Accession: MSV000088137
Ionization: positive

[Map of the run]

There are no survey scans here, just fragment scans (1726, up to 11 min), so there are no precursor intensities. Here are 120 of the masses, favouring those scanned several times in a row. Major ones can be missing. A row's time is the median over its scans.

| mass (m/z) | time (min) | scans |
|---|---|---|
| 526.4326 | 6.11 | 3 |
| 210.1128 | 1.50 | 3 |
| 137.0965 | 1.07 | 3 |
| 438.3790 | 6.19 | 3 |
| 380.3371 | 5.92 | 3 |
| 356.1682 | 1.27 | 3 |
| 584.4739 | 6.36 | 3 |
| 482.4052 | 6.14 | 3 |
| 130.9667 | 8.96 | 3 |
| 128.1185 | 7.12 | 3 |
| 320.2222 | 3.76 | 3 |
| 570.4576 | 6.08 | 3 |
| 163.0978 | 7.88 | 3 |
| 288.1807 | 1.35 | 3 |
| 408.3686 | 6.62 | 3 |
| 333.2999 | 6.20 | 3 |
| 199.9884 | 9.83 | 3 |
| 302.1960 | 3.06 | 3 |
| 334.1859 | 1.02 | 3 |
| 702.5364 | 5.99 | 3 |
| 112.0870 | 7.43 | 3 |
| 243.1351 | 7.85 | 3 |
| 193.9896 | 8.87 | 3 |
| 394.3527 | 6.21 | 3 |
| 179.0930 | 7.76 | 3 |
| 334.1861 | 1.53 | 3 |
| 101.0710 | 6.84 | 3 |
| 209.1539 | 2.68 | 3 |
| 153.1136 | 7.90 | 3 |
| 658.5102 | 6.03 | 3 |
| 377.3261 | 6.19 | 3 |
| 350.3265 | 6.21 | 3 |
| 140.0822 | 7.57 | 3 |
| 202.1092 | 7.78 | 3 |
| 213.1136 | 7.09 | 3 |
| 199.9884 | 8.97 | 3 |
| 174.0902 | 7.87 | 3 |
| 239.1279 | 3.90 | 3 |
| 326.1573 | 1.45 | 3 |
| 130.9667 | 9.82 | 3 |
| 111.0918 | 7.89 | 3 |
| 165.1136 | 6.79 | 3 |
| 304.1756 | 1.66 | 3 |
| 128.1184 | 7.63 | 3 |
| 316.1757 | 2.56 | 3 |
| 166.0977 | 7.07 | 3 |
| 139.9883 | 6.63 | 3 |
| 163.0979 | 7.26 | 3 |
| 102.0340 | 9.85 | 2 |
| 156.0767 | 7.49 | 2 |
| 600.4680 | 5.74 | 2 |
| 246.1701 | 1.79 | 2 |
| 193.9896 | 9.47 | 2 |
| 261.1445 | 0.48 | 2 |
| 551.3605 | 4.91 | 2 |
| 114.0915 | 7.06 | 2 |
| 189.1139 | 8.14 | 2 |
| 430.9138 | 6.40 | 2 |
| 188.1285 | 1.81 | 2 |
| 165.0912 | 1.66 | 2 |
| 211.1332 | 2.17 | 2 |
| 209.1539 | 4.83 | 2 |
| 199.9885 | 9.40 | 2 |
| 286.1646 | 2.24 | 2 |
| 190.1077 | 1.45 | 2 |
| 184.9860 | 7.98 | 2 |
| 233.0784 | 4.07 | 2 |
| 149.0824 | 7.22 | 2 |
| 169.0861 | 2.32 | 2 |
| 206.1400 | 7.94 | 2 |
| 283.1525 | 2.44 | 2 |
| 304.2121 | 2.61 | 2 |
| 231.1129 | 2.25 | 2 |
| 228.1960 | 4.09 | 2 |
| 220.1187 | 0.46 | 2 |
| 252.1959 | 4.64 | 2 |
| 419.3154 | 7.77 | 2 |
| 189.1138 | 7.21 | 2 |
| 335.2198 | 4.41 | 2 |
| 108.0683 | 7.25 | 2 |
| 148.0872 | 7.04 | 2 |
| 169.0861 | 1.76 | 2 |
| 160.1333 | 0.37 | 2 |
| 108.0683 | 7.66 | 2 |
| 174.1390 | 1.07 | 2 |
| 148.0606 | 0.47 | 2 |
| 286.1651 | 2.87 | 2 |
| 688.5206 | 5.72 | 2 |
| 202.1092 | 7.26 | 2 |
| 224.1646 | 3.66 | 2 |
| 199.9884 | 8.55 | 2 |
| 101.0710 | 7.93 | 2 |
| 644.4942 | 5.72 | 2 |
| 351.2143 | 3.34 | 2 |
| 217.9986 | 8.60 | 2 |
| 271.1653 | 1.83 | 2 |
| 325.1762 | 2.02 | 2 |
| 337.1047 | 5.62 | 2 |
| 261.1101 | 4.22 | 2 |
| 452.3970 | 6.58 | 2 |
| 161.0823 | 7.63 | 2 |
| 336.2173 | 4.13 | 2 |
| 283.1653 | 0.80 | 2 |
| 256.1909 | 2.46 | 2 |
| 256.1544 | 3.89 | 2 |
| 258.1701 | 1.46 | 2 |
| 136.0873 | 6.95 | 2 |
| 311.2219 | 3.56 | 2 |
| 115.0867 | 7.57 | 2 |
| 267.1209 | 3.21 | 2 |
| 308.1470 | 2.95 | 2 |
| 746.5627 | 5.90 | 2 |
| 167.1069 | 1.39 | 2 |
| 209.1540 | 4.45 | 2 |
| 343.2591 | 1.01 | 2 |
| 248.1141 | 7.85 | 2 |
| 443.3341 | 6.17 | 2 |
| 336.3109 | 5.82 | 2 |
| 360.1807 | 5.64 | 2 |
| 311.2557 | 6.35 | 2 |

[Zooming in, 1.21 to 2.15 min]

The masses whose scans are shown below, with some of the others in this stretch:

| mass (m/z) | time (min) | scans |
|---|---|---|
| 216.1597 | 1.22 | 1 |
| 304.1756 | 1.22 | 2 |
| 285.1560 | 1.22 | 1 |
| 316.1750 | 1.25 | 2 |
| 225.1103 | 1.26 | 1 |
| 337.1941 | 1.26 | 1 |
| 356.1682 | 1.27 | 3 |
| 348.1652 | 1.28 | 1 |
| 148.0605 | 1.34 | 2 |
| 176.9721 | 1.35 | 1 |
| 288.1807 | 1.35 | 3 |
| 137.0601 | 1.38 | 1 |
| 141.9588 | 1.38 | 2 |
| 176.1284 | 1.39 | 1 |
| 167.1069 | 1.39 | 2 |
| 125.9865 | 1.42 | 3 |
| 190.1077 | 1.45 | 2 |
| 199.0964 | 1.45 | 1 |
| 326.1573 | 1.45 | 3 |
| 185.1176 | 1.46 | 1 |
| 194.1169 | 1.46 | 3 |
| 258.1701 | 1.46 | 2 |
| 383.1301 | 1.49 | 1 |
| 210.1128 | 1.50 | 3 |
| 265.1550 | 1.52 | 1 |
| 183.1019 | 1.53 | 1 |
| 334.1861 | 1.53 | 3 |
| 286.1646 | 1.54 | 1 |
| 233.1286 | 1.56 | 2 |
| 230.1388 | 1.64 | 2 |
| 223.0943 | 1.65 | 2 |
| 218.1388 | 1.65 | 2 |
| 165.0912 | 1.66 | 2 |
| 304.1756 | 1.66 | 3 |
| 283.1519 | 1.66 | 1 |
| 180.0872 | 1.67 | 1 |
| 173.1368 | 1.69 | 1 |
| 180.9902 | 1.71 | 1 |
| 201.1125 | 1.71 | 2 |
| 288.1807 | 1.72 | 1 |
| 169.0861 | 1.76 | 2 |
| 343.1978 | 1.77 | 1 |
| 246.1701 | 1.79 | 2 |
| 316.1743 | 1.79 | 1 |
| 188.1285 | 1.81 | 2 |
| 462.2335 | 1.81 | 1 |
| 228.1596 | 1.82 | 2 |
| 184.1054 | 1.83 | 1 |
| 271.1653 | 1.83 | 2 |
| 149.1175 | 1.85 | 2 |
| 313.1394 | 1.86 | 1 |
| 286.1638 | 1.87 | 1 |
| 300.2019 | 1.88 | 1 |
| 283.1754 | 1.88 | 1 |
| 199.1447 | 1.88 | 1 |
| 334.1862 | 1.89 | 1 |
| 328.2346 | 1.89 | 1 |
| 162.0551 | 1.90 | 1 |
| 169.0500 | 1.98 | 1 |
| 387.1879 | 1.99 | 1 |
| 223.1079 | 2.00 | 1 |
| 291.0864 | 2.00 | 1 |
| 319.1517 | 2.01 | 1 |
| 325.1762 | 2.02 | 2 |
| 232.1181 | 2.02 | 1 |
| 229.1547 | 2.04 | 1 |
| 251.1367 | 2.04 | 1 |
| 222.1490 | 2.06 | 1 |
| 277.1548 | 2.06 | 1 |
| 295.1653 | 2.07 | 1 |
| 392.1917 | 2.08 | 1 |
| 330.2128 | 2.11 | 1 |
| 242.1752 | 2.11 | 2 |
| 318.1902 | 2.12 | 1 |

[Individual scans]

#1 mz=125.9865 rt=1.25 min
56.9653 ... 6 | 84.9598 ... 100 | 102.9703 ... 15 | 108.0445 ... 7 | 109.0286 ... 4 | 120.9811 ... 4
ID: Likely calcium adduct ion: CaC3H4NO2+.

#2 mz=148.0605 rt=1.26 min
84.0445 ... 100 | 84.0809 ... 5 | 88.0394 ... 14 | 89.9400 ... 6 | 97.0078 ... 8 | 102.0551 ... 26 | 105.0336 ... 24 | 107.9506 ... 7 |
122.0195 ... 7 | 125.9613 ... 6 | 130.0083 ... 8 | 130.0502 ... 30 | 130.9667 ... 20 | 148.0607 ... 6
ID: [M+H]+ of C5H9NO4, probably glutamic acid, NC(CCC(=O)O)C(=O)O. Likely class: Carboxylic acids and derivatives. This scan alone may not settle the call.
Fragment ions:
- m/z 84.0445 C4H6NO+ (CH2O2 + H2O lost)
- m/z 88.0394 C3H6NO2+ (C2H4O2 lost)
- m/z 102.0551 C4H8NO2+ (CH2O2 lost)
- m/z 130.0502 C5H8NO3+ (H2O lost)
- m/z 148.0607 C5H10NO4+ (precursor)
Possible structures for C5H9NO4 [M+H]+ (probability):
- glutamic acid, NC(CCC(=O)O)C(=O)O 0.88
- something else 0.12

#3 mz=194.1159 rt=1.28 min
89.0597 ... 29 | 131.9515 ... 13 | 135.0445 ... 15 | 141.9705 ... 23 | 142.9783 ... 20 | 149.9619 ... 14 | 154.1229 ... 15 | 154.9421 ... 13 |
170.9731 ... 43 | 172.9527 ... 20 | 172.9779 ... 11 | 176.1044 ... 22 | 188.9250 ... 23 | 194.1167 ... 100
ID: C9H17NNaO2+; most likely C9H17NO2 as [M+Na]+. No structure assigned. Much of the strong signal is not assigned to this ion.

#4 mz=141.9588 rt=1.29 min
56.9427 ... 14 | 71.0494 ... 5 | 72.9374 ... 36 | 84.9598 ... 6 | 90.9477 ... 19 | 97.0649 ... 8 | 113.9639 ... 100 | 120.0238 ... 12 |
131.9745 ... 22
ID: Likely inorganic or metal-containing ion.

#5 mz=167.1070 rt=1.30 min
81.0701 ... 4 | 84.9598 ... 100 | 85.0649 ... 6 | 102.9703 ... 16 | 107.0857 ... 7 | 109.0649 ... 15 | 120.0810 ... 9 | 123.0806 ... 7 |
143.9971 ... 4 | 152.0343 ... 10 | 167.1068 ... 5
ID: C10H15O2+; most likely C10H14O2 as [M+H]+. No structure assigned. Much of the strong signal is not assigned to this ion.

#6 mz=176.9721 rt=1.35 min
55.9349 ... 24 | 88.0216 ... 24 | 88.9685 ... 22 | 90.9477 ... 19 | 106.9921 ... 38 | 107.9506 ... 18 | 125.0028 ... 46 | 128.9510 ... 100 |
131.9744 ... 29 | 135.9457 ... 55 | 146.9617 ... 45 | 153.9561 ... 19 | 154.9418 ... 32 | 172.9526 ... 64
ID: Likely inorganic or metal-containing ion.

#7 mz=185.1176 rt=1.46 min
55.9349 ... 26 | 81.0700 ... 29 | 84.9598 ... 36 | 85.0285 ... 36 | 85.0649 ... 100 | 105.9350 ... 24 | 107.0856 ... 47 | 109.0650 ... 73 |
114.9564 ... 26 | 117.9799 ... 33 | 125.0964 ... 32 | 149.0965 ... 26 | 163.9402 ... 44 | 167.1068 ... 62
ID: C10H17O3+; most likely C10H16O3 as [M+H]+. No structure assigned.
Fragment ions:
- m/z 81.0700 C6H9+ (C4H8O3 lost)
- m/z 85.0285 C4H5O2+ (C6H12O lost)
- m/z 85.0649 C5H9O+ (C5H8O2 lost)
- m/z 107.0856 C8H11+ (C2H6O3 lost)
- m/z 109.0650 C7H9O+ (C3H8O2 lost)
- m/z 125.0964 C8H13O+ (C2H4O2 lost)
- m/z 149.0965 C10H13O+ (2 H2O lost)
- m/z 167.1068 C10H15O2+ (H2O lost)

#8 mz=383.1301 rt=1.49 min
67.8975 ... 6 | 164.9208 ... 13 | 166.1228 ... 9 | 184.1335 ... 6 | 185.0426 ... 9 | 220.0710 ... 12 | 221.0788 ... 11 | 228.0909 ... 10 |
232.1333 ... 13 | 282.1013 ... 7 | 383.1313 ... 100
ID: Composition C16H24NaO9+; not identified further. This scan alone may not settle the call.

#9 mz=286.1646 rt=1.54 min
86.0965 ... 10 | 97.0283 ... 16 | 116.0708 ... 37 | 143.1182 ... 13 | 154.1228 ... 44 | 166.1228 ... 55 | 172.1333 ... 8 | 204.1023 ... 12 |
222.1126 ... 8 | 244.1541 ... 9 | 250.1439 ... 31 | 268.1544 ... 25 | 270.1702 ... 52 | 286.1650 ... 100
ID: The ion is best explained as C14H24NO5+.
Fragment ions:
- m/z 86.0965 C5H12N+
- m/z 97.0283 C5H5O2+ (C9H19NO3 lost)
- m/z 116.0708 C5H10NO2+ (C9H14O3 lost)
- m/z 154.1228 C9H16NO+ (C5H8O4 lost)
- m/z 166.1228 C10H16NO+ (C4H8O4 lost)
- m/z 172.1333 C9H18NO2+ (C5H6O3 lost)
- m/z 204.1023 C12H14NO2+
- m/z 222.1126 C12H16NO3+
- m/z 244.1541 C12H22NO4+ (C2H2O lost)
- m/z 250.1439 C14H20NO3+ (2 H2O lost)
- m/z 268.1544 C14H22NO4+ (H2O lost)
- m/z 286.1650 C14H24NO5+ (precursor)

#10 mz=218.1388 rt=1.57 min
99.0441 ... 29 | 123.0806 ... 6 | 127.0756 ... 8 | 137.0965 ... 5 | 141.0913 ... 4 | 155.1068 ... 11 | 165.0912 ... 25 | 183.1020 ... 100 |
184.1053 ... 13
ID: C10H20NO4+; most likely C10H16O4 as [M+NH4]+. No structure assigned.
Fragment ions:
- m/z 99.0441 C5H7O2+ (C5H13NO2 lost)
- m/z 123.0806 C8H11O+
- m/z 127.0756 C7H11O2+ (C3H9NO2 lost)
- m/z 137.0965 C9H13O+
- m/z 141.0913 C8H13O2+ (C2H7NO2 lost)
- m/z 155.1068 C9H15O2+ (CH5NO2 lost)
- m/z 165.0912 C10H13O2+ (2 H2O + NH3 lost)
- m/z 183.1020 C10H15O3+ (H2O + NH3 lost)
Possible structures for C10H16O4 [M+NH4]+ (probability):
- 6,9-dioxo-decanoic acid, CC(=O)CCC(=O)CCCCC(=O)O 0.18
- something else 0.82

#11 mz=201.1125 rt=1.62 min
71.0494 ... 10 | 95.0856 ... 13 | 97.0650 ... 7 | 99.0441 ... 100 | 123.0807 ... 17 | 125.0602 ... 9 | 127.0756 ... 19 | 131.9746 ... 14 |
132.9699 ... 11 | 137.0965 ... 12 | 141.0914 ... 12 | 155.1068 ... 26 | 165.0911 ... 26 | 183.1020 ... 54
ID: Appears at about the same time as scan 10, and together they fit one molecule, C10H16O4, as [M+NH4]+ there and [M+H]+ here. So this ion is probably C10H17O4+.
Fragment ions:
- m/z 71.0494 C4H7O+ (C6H10O3 lost)
- m/z 95.0856 C7H11+ (C3H6O4 lost)
- m/z 97.0650 C6H9O+ (C4H8O3 lost)
- m/z 99.0441 C5H7O2+ (C5H10O2 lost)
- m/z 123.0807 C8H11O+ (C2H6O3 lost)
- m/z 125.0602 C7H9O2+ (C3H8O2 lost)
- m/z 127.0756 C7H11O2+ (C3H6O2 lost)
- m/z 137.0965 C9H13O+ (CH2O2 + H2O lost)
- m/z 141.0914 C8H13O2+ (C2H4O2 lost)
- m/z 155.1068 C9H15O2+ (CH2O2 lost)
- m/z 165.0911 C10H13O2+ (2 H2O lost)
- m/z 183.1020 C10H15O3+ (H2O lost)

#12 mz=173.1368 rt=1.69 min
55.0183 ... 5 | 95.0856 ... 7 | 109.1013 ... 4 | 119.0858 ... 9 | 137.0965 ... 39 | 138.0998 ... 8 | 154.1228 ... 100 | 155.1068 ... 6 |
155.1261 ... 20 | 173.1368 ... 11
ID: [M+H]+ of C9H17NO2, probably gabapentin, NCC1(CC(=O)O)CCCCC1. Likely class: Carboxylic acids and derivatives. What was isolated is the M+1 isotope of that ion.

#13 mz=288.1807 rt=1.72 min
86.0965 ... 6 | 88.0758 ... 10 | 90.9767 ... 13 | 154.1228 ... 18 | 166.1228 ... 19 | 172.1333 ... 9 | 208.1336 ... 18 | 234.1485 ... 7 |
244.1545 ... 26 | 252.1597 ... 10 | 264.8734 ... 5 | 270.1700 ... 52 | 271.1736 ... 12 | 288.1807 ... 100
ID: C14H26NO5+; most likely C14H25NO5 as [M+H]+. No structure assigned.
Fragment ions:
- m/z 86.0965 C5H12N+
- m/z 88.0758 C4H10NO+
- m/z 154.1228 C9H16NO+ (C5H10O4 lost)
- m/z 166.1228 C10H16NO+ (C4H10O4 lost)
- m/z 172.1333 C9H18NO2+ (C5H8O3 lost)
- m/z 208.1336 C12H18NO2+
- m/z 234.1485 C14H20NO2+ (3 H2O lost)
- m/z 244.1545 C12H22NO4+ (C2H4O lost)
- m/z 252.1597 C14H22NO3+ (2 H2O lost)
- m/z 270.1700 C14H24NO4+ (H2O lost)
- m/z 288.1807 C14H26NO5+ (precursor)

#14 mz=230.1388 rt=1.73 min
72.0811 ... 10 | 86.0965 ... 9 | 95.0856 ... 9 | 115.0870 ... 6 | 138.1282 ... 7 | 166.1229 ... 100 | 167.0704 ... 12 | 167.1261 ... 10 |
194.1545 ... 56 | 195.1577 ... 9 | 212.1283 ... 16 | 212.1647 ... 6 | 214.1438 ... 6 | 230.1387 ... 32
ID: Composition C11H20NO4+; not identified further.
Fragment ions:
- m/z 72.0811 C4H10N+ (C7H10O4 lost)
- m/z 86.0965 C5H12N+ (C6H8O4 lost)
- m/z 95.0856 C7H11+ (C4H9NO4 lost)
- m/z 138.1282 C9H16N+ (C2H4O4 lost)
- m/z 166.1229 C10H16NO+ (CH2O2 + H2O lost)
- m/z 167.0704 C9H11O3+
- m/z 212.1283 C11H18NO3+ (H2O lost)
- m/z 230.1387 C11H20NO4+ (precursor)

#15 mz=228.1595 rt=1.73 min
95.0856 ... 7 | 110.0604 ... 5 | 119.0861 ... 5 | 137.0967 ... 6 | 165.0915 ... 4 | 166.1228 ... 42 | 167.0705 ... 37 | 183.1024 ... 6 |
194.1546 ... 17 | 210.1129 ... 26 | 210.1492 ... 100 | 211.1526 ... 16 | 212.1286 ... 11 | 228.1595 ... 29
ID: Composition C12H22NO3+; not identified further.
Fragment ions:
- m/z 95.0856 C7H11+ (C5H11NO3 lost)
- m/z 110.0604 C6H8NO+ (C6H14O2 lost)
- m/z 119.0861 C9H11+
- m/z 137.0967 C9H13O+ (C3H9NO2 lost)
- m/z 165.0915 C10H13O2+
- m/z 166.1228 C10H16NO+ (C2H6O2 lost)
- m/z 183.1024 C10H15O3+ (C2H7N lost)
- m/z 210.1492 C12H20NO2+ (H2O lost)
- m/z 212.1286 C11H18NO3+ (CH4 lost)
- m/z 228.1595 C12H22NO3+ (precursor)

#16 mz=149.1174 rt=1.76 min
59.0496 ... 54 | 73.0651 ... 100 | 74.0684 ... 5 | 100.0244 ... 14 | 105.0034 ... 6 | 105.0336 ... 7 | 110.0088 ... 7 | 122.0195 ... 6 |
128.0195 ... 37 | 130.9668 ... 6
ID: C7H17O3+; most likely C7H16O3 as [M+H]+. No structure assigned. Likely class: Organooxygen compounds.
Fragment ions:
- m/z 59.0496 C3H7O+ (C4H10O2 lost)
- m/z 73.0651 C4H9O+ (C3H8O2 lost)

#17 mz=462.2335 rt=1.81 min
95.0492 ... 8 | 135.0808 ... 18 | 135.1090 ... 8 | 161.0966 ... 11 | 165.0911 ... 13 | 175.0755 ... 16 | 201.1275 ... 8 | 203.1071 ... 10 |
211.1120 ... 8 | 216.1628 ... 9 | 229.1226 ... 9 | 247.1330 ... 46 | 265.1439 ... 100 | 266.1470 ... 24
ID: C21H36NO10+; most likely C21H32O10 as [M+NH4]+. No structure assigned.
Fragment ions:
- m/z 95.0492 C6H7O+
- m/z 135.0808 C9H11O+
- m/z 161.0966 C11H13O+
- m/z 165.0911 C10H13O2+
- m/z 175.0755 C11H11O2+
- m/z 201.1275 C14H17O+
- m/z 203.1071 C13H15O2+
- m/z 211.1120 C15H15O+
- m/z 229.1226 C15H17O2+
- m/z 247.1330 C15H19O3+
- m/z 265.1439 C15H21O4+ (C6H15NO6 lost)
Possible structures for C21H32O10 [M+NH4]+ (probability):
- dihydrophaseic acid 4-O-glucoside, CC(C=CC1(O)C2(C)COC1(C)CC(OC1OC(CO)C(O)C(O)C1O)C2)=CC(=O)O 0.26
- CC1C2(OC3OC(CO)C(O)C(O)C3O)CC34CC(=O)OC3(CC(O)C4C)C1(C)CO2 0.05
- something else 0.69

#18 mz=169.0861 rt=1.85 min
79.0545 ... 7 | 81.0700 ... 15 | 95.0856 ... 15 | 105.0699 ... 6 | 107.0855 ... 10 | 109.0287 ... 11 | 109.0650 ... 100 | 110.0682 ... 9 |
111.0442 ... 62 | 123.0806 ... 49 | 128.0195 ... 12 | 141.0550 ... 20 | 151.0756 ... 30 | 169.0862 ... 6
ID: Composition C9H13O3+; not identified further.
Fragment ions:
- m/z 79.0545 C6H7+ (C3H6O3 lost)
- m/z 81.0700 C6H9+ (C3H4O3 lost)
- m/z 95.0856 C7H11+ (C2H2O3 lost)
- m/z 105.0699 C8H9+ (CH2O2 + H2O lost)
- m/z 107.0855 C8H11+ (CH2O3 lost)
- m/z 109.0287 C6H5O2+ (C3H8O lost)
- m/z 109.0650 C7H9O+ (C2H4O2 lost)
- m/z 111.0442 C6H7O2+ (C3H6O lost)
- m/z 123.0806 C8H11O+ (CH2O2 lost)
- m/z 141.0550 C7H9O3+ (C2H4 lost)
- m/z 151.0756 C9H11O2+ (H2O lost)
- m/z 169.0862 C9H13O3+ (precursor)

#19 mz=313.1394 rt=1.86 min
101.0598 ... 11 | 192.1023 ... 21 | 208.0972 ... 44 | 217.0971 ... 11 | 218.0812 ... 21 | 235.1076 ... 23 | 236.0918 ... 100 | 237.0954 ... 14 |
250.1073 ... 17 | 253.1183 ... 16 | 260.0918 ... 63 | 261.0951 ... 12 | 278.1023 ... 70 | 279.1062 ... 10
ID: C14H21N2O6+; most likely C14H20N2O6 as [M+H]+. No structure assigned.
Fragment ions:
- m/z 101.0598 C5H9O2+
- m/z 192.1023 C11H14NO2+ (C3H7NO4 lost)
- m/z 208.0972 C11H14NO3+ (C3H7NO3 lost)
- m/z 217.0971 C12H13N2O2+
- m/z 218.0812 C12H12NO3+
- m/z 235.1076 C12H15N2O3+ (C2H6O3 lost)
- m/z 236.0918 C12H14NO4+ (C2H7NO2 lost)
- m/z 250.1073 C13H16NO4+ (CH5NO2 lost)
- m/z 253.1183 C12H17N2O4+ (C2H4O2 lost)
- m/z 260.0918 C14H14NO4+ (2 H2O + NH3 lost)
- m/z 278.1023 C14H16NO5+ (H2O + NH3 lost)

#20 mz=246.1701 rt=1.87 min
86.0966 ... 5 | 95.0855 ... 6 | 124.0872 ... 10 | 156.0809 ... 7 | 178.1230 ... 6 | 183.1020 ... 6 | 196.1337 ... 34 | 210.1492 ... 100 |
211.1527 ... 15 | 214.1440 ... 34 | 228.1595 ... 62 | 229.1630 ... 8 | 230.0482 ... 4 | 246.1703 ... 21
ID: Composition C12H24NO4+; not identified further.
Fragment ions:
- m/z 86.0966 C5H12N+ (C7H12O4 lost)
- m/z 95.0855 C7H11+ (C5H13NO4 lost)
- m/z 178.1230 C11H16NO+
- m/z 183.1020 C10H15O3+
- m/z 196.1337 C11H18NO2+
- m/z 210.1492 C12H20NO2+ (2 H2O lost)
- m/z 214.1440 C11H20NO3+ (CH4O lost)
- m/z 228.1595 C12H22NO3+ (H2O lost)
- m/z 246.1703 C12H24NO4+ (precursor)

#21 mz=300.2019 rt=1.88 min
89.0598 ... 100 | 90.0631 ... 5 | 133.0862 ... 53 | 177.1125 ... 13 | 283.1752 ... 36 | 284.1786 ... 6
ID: Hexaethylene glycol, OCCOCCOCCOCCOCCOCCO; C12H26O7, [M+NH4]+. No standard was run.
Fragment ions:
- m/z 89.0598 C4H9O2+ (piece *CCOCCO)
- m/z 133.0862 C6H13O3+ (piece *CCOCCOCCO)
- m/z 283.1752 C12H27O7+ (NH3 lost)
Possible structures for C12H26O7 [M+NH4]+ (probability):
- Hexaethylene glycol, OCCOCCOCCOCCOCCOCCO 0.94
- something else 0.06

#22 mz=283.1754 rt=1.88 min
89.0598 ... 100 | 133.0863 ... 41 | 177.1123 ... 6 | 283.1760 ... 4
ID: Appears at about the same time as scan 21, and the two masses fit one molecule, C12H26O7, as [M+NH4]+ there and [M+H]+ here. Putatively Hexaethylene glycol (C12H26O7, [M+H]+): OCCOCCOCCOCCOCCOCCO. Class: Organic oxygen compounds > Organooxygen compounds.
Fragment ions:
- m/z 89.0598 C4H9O2+ (piece *CCOCCO)
- m/z 133.0863 C6H13O3+ (piece *CCOCCOCCO)
- m/z 177.1123 C8H17O4+ (piece *CCOCCOCCOCCO)
- m/z 283.1760 C12H27O7+ (precursor)

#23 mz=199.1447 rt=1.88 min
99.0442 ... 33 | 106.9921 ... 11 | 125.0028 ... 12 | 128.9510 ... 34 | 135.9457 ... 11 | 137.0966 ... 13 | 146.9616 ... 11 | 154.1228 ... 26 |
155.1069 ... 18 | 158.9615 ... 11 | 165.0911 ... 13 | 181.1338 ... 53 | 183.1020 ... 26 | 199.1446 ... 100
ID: Losses from the precursor: H2O to 181.1338, CH3NO to 154.1228. Small ions: 155.1069 C9H15O2+, 154.1228 C9H16NO+, 137.0966 C9H13O+, 99.0442 C5H7O2+. No formula scored well. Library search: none.

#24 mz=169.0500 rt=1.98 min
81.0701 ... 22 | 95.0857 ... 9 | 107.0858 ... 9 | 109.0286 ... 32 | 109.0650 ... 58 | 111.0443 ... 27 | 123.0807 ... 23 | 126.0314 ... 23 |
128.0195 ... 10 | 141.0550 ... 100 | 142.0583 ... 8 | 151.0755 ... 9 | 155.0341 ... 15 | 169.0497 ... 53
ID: C8H9O4+; most likely C8H8O4 as [M+H]+. No structure assigned.
Fragment ions:
- m/z 81.0701 C6H9+ (C2O4 lost)
- m/z 109.0286 C6H5O2+ (C2H4O2 lost)
- m/z 111.0443 C6H7O2+ (C2H2O2 lost)
- m/z 126.0314 C6H6O3+•
- m/z 141.0550 C7H9O3+ (CO lost)
- m/z 155.0341 C7H7O4+ (CH2 lost)
- m/z 169.0497 C8H9O4+ (precursor)
Possible structures for C8H8O4 [M+H]+ (probability):
- 2,6-Dimethoxyquinone, COC1=CC(=O)C=C(OC)C1=O 0.18
- 2,5-Dimethoxy-1,4-benzoquinone, COC1=CC(=O)C(OC)=CC1=O 0.14
- 4,5-dimethoxycyclohexa-3,5-diene-1,2-dione, COC1=CC(=O)C(=O)C=C1OC 0.05
- 3,5-dimethoxycyclohexa-3,5-diene-1,2-dione, COC1=CC(=O)C(=O)C(OC)=C1 0.04
- something else 0.59

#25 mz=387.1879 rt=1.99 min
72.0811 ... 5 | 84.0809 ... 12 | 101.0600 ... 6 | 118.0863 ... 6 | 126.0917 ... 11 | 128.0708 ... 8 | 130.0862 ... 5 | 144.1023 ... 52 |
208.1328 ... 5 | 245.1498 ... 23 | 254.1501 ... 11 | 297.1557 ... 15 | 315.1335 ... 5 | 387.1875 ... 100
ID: Tentative composition C16H27N4O7+.
Fragment ions:
- m/z 72.0811 C4H10N+
- m/z 84.0809 C5H10N+
- m/z 101.0600 C5H9O2+
- m/z 118.0863 C5H12NO2+
- m/z 126.0917 C7H12NO+
- m/z 128.0708 C6H10NO2+
- m/z 130.0862 C6H12NO2+
- m/z 144.1023 C7H14NO2+
- m/z 208.1328 C12H18NO2+ (C4H9N3O5 lost)
- m/z 245.1498 C11H21N2O4+ (C5H6N2O3 lost)
- m/z 254.1501 C12H20N3O3+ (C4H7NO4 lost)
- m/z 297.1557 C13H21N4O4+ (C3H6O3 lost)
- m/z 387.1875 C16H27N4O7+ (precursor)

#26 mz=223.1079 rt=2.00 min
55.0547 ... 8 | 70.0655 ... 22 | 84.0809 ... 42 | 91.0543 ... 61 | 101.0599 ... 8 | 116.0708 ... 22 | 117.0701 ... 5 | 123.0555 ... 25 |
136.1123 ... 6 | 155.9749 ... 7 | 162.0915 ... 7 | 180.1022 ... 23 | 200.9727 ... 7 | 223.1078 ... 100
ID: Composition C11H15N2O3+; not identified further.
Fragment ions:
- m/z 55.0547 C4H7+ (C7H8N2O3 lost)
- m/z 70.0655 C4H8N+ (C7H7NO3 lost)
- m/z 84.0809 C5H10N+ (C6H5NO3 lost)
- m/z 91.0543 C7H7+ (C4H8N2O3 lost)
- m/z 101.0599 C5H9O2+ (C6H6N2O lost)
- m/z 116.0708 C5H10NO2+ (C6H5NO lost)
- m/z 117.0701 C9H9+ (C2H6N2O3 lost)
- m/z 123.0555 C6H7N2O+ (C5H8O2 lost)
- m/z 136.1123 C9H14N+ (C2HNO3 lost)
- m/z 162.0915 C10H12NO+ (CH3NO2 lost)
- m/z 180.1022 C10H14NO2+ (HNCO lost)
- m/z 223.1078 C11H15N2O3+ (precursor)

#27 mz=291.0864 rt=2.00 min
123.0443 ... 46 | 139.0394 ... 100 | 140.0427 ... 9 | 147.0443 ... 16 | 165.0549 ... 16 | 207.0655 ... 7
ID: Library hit: epicatechin; C15H14O6; [M+H]+; Oc1cc(O)c2c(c1)OC(c1ccc(O)c(O)c1)C(O)C2. The spectrum does not separate it from 3`,4,4`,5,7-Pentahydroxyflavan (Oc1cc(O)c2c(c1)OC(c1ccc(O)c(O)c1)CC2O). Belongs to Phenylpropanoids and polyketides > Flavonoids.
Fragment ions:
- m/z 123.0443 C7H7O2+ (C8H8O4 lost)
- m/z 139.0394 C7H7O3+ (C8H8O3 lost)
- m/z 147.0443 C9H7O2+ (C6H8O4 lost)
- m/z 165.0549 C9H9O3+ (C6H6O3 lost)
- m/z 207.0655 C11H11O4+ (C4H4O2 lost)

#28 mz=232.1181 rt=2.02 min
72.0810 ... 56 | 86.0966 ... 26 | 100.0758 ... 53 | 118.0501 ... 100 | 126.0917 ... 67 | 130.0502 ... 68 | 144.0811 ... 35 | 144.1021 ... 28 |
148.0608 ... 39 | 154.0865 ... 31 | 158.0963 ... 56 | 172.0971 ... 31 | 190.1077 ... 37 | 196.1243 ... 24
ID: C10H18NO5+; most likely C10H17NO5 as [M+H]+. No structure assigned. Likely class: Carboxylic acids and derivatives.
Fragment ions:
- m/z 72.0810 C4H10N+ (C6H8O5 lost)
- m/z 86.0966 C5H12N+ (C5H6O5 lost)
- m/z 100.0758 C5H10NO+ (C5H8O4 lost)
- m/z 118.0501 C4H8NO3+ (C6H10O2 lost)
- m/z 126.0917 C7H12NO+ (C3H6O4 lost)
- m/z 130.0502 C5H8NO3+ (C5H10O2 lost)
- m/z 144.1021 C7H14NO2+ (C3H4O3 lost)
- m/z 148.0608 C5H10NO4+ (C5H8O lost)
- m/z 154.0865 C8H12NO2+ (C2H6O3 lost)
- m/z 172.0971 C8H14NO3+ (C2H4O2 lost)
- m/z 190.1077 C8H16NO4+ (C2H2O lost)

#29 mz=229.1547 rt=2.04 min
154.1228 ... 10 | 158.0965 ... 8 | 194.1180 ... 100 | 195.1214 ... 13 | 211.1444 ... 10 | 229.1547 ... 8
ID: Composition C11H21N2O3+; not identified further.
Fragment ions:
- m/z 154.1228 C9H16NO+ (C2H5NO2 lost)
- m/z 158.0965 C11H12N+
- m/z 194.1180 C11H16NO2+ (H2O + NH3 lost)
- m/z 211.1444 C11H19N2O2+ (H2O lost)
- m/z 229.1547 C11H21N2O3+ (precursor)

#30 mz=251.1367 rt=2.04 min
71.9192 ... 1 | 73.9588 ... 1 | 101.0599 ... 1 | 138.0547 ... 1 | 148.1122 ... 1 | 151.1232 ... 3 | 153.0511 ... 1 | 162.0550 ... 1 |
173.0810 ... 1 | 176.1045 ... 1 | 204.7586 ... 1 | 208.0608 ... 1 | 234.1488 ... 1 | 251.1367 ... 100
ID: Composition C11H20N2NaO3+; not identified further. Another ion of the same compound would help confirm this.
Fragment ions:
- m/z 101.0599 C5H9O2+ (C6H11N2NaO lost)
- m/z 138.0547 C7H8NO2+
- m/z 148.1122 C10H14N+
- m/z 151.1232 C9H15N2+ (C2H5NaO3 lost)
- m/z 176.1045 C9H15NNaO+ (C2H5NO2 lost)
- m/z 251.1367 C11H20N2NaO3+ (precursor)

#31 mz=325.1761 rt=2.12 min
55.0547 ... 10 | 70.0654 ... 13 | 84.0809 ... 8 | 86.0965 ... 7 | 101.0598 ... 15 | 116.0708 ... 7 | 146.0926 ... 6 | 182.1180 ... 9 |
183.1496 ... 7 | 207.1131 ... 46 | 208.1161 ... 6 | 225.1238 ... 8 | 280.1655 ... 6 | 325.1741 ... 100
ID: Small ions: 146.0926 C5H12N3O2+, 116.0708 C5H10NO2+, 101.0598 C5H9O2+, 86.0965 C5H12N+, 84.0809 C5H10N+, 70.0654 C4H8N+, 55.0547 C4H7+. Often a marker: 86.0965 (leucine or isoleucine immonium), 84.0809 (lysine or pipecolate immonium), 70.0654 (proline immonium); isomers are possible. Tentative formulas, best first: C16H25N2O5+ 0.39. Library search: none.

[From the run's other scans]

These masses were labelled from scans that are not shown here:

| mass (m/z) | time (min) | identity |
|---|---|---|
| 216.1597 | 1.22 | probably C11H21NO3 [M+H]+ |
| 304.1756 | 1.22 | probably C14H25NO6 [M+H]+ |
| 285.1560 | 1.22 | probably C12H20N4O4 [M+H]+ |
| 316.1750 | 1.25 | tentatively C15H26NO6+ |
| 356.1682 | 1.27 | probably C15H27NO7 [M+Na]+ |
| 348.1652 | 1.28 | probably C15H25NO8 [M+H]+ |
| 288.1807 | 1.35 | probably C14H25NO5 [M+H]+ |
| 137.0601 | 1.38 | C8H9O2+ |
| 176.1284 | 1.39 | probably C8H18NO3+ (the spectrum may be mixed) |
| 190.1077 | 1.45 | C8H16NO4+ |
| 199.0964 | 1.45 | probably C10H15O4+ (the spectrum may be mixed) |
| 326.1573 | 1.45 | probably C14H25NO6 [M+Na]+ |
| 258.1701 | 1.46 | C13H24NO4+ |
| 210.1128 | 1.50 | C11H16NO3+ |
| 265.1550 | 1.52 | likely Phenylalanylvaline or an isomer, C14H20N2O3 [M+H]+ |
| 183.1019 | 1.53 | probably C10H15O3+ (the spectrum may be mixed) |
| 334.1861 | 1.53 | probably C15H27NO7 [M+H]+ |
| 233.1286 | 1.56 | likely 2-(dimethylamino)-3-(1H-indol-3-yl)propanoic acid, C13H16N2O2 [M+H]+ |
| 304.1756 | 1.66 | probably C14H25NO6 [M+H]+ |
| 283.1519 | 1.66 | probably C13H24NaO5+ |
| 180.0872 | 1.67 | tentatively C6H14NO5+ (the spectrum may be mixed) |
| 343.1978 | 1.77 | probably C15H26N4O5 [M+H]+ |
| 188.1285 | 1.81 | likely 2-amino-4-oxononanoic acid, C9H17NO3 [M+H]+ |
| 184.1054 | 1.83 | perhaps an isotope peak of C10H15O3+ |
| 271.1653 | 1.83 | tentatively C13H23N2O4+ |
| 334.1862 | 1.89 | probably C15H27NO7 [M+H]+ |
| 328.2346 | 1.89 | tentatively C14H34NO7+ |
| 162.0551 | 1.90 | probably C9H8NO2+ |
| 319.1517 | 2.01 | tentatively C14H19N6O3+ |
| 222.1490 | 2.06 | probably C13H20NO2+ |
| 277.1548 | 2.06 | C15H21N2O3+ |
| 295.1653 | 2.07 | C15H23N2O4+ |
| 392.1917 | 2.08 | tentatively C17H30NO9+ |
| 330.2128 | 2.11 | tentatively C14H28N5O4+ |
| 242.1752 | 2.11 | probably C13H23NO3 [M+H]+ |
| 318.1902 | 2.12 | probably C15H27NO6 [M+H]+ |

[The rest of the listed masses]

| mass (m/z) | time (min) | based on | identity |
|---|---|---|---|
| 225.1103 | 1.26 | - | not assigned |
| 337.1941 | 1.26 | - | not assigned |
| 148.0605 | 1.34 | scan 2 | likely glutamic acid, C5H9NO4 [M+H]+ |
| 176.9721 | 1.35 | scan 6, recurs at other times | probably an inorganic or metal-containing ion (perhaps background, or a peak's tail) |
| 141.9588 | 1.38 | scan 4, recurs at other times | probably an inorganic or metal-containing ion (perhaps background, or a peak's tail) |
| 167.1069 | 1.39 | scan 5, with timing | probably [M+H-H2O]+ of the molecule that gives 185.1176 (C10H16O3) |
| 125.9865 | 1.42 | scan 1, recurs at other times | probably a calcium adduct ion (perhaps background, or a peak's tail) |
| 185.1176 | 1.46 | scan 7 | probably C10H16O3 [M+H]+ |
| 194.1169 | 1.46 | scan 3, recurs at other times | probably C9H17NO2 [M+Na]+ (the spectrum may be mixed) (perhaps background, or a peak's tail) |
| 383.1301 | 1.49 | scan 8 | probably C16H24NaO9+ |
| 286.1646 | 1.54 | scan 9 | C14H24NO5+ |
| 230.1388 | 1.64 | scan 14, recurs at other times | C11H20NO4+ (perhaps background, or a peak's tail) |
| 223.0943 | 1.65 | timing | probably [M+Na]+ of the molecule that gives 218.1388 (C10H16O4) |
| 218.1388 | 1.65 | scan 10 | probably C10H16O4 [M+NH4]+ |
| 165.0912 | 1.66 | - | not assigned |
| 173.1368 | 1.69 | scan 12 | perhaps an isotope peak of C9H18NO2+ |
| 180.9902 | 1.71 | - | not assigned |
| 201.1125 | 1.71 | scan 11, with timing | probably [M+H]+ of the molecule that gives 218.1388 (C10H16O4) |
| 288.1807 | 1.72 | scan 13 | probably C14H25NO5 [M+H]+ |
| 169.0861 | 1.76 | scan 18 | C9H13O3+ |
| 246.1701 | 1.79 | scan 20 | C12H24NO4+ |
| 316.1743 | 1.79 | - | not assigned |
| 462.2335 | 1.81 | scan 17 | probably C21H32O10 [M+NH4]+ |
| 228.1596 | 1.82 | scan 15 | C12H22NO3+ |
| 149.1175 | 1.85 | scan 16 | probably C7H16O3 [M+H]+ |
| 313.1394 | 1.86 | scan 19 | probably C14H20N2O6 [M+H]+ |
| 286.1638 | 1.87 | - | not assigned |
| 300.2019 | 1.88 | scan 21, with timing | probably [M+NH4]+ of the molecule that gives 283.1754 (putatively Hexaethylene glycol), usually a lab contaminant |
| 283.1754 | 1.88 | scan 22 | putatively Hexaethylene glycol, C12H26O7 [M+H]+, usually a lab contaminant |
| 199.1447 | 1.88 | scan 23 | not assigned |
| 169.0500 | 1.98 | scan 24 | probably C8H8O4 [M+H]+ |
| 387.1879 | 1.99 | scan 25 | tentatively C16H27N4O7+ |
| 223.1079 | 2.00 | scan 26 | C11H15N2O3+ |
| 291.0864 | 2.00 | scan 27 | putatively epicatechin or an isomer, C15H14O6 [M+H]+ |
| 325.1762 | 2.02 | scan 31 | not assigned |
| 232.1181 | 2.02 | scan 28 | probably C10H17NO5 [M+H]+ |
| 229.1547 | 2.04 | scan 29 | C11H21N2O3+ |
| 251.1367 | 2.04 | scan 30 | probably C11H20N2NaO3+ |

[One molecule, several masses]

- At 1.46 min, 2 masses probably come from one molecule, C10H16O3: 185.1176 [M+H]+ and 167.1069 [M+H-H2O]+.
- At 1.65 min, 3 masses probably come from one molecule, C10H16O4: 218.1388 [M+NH4]+, 201.1125 [M+H]+ and 223.0943 [M+Na]+.
- At 1.88 min, 2 masses probably come from one molecule, putatively Hexaethylene glycol (C12H26O7), usually a lab contaminant: 283.1754 [M+H]+ and 300.2019 [M+NH4]+.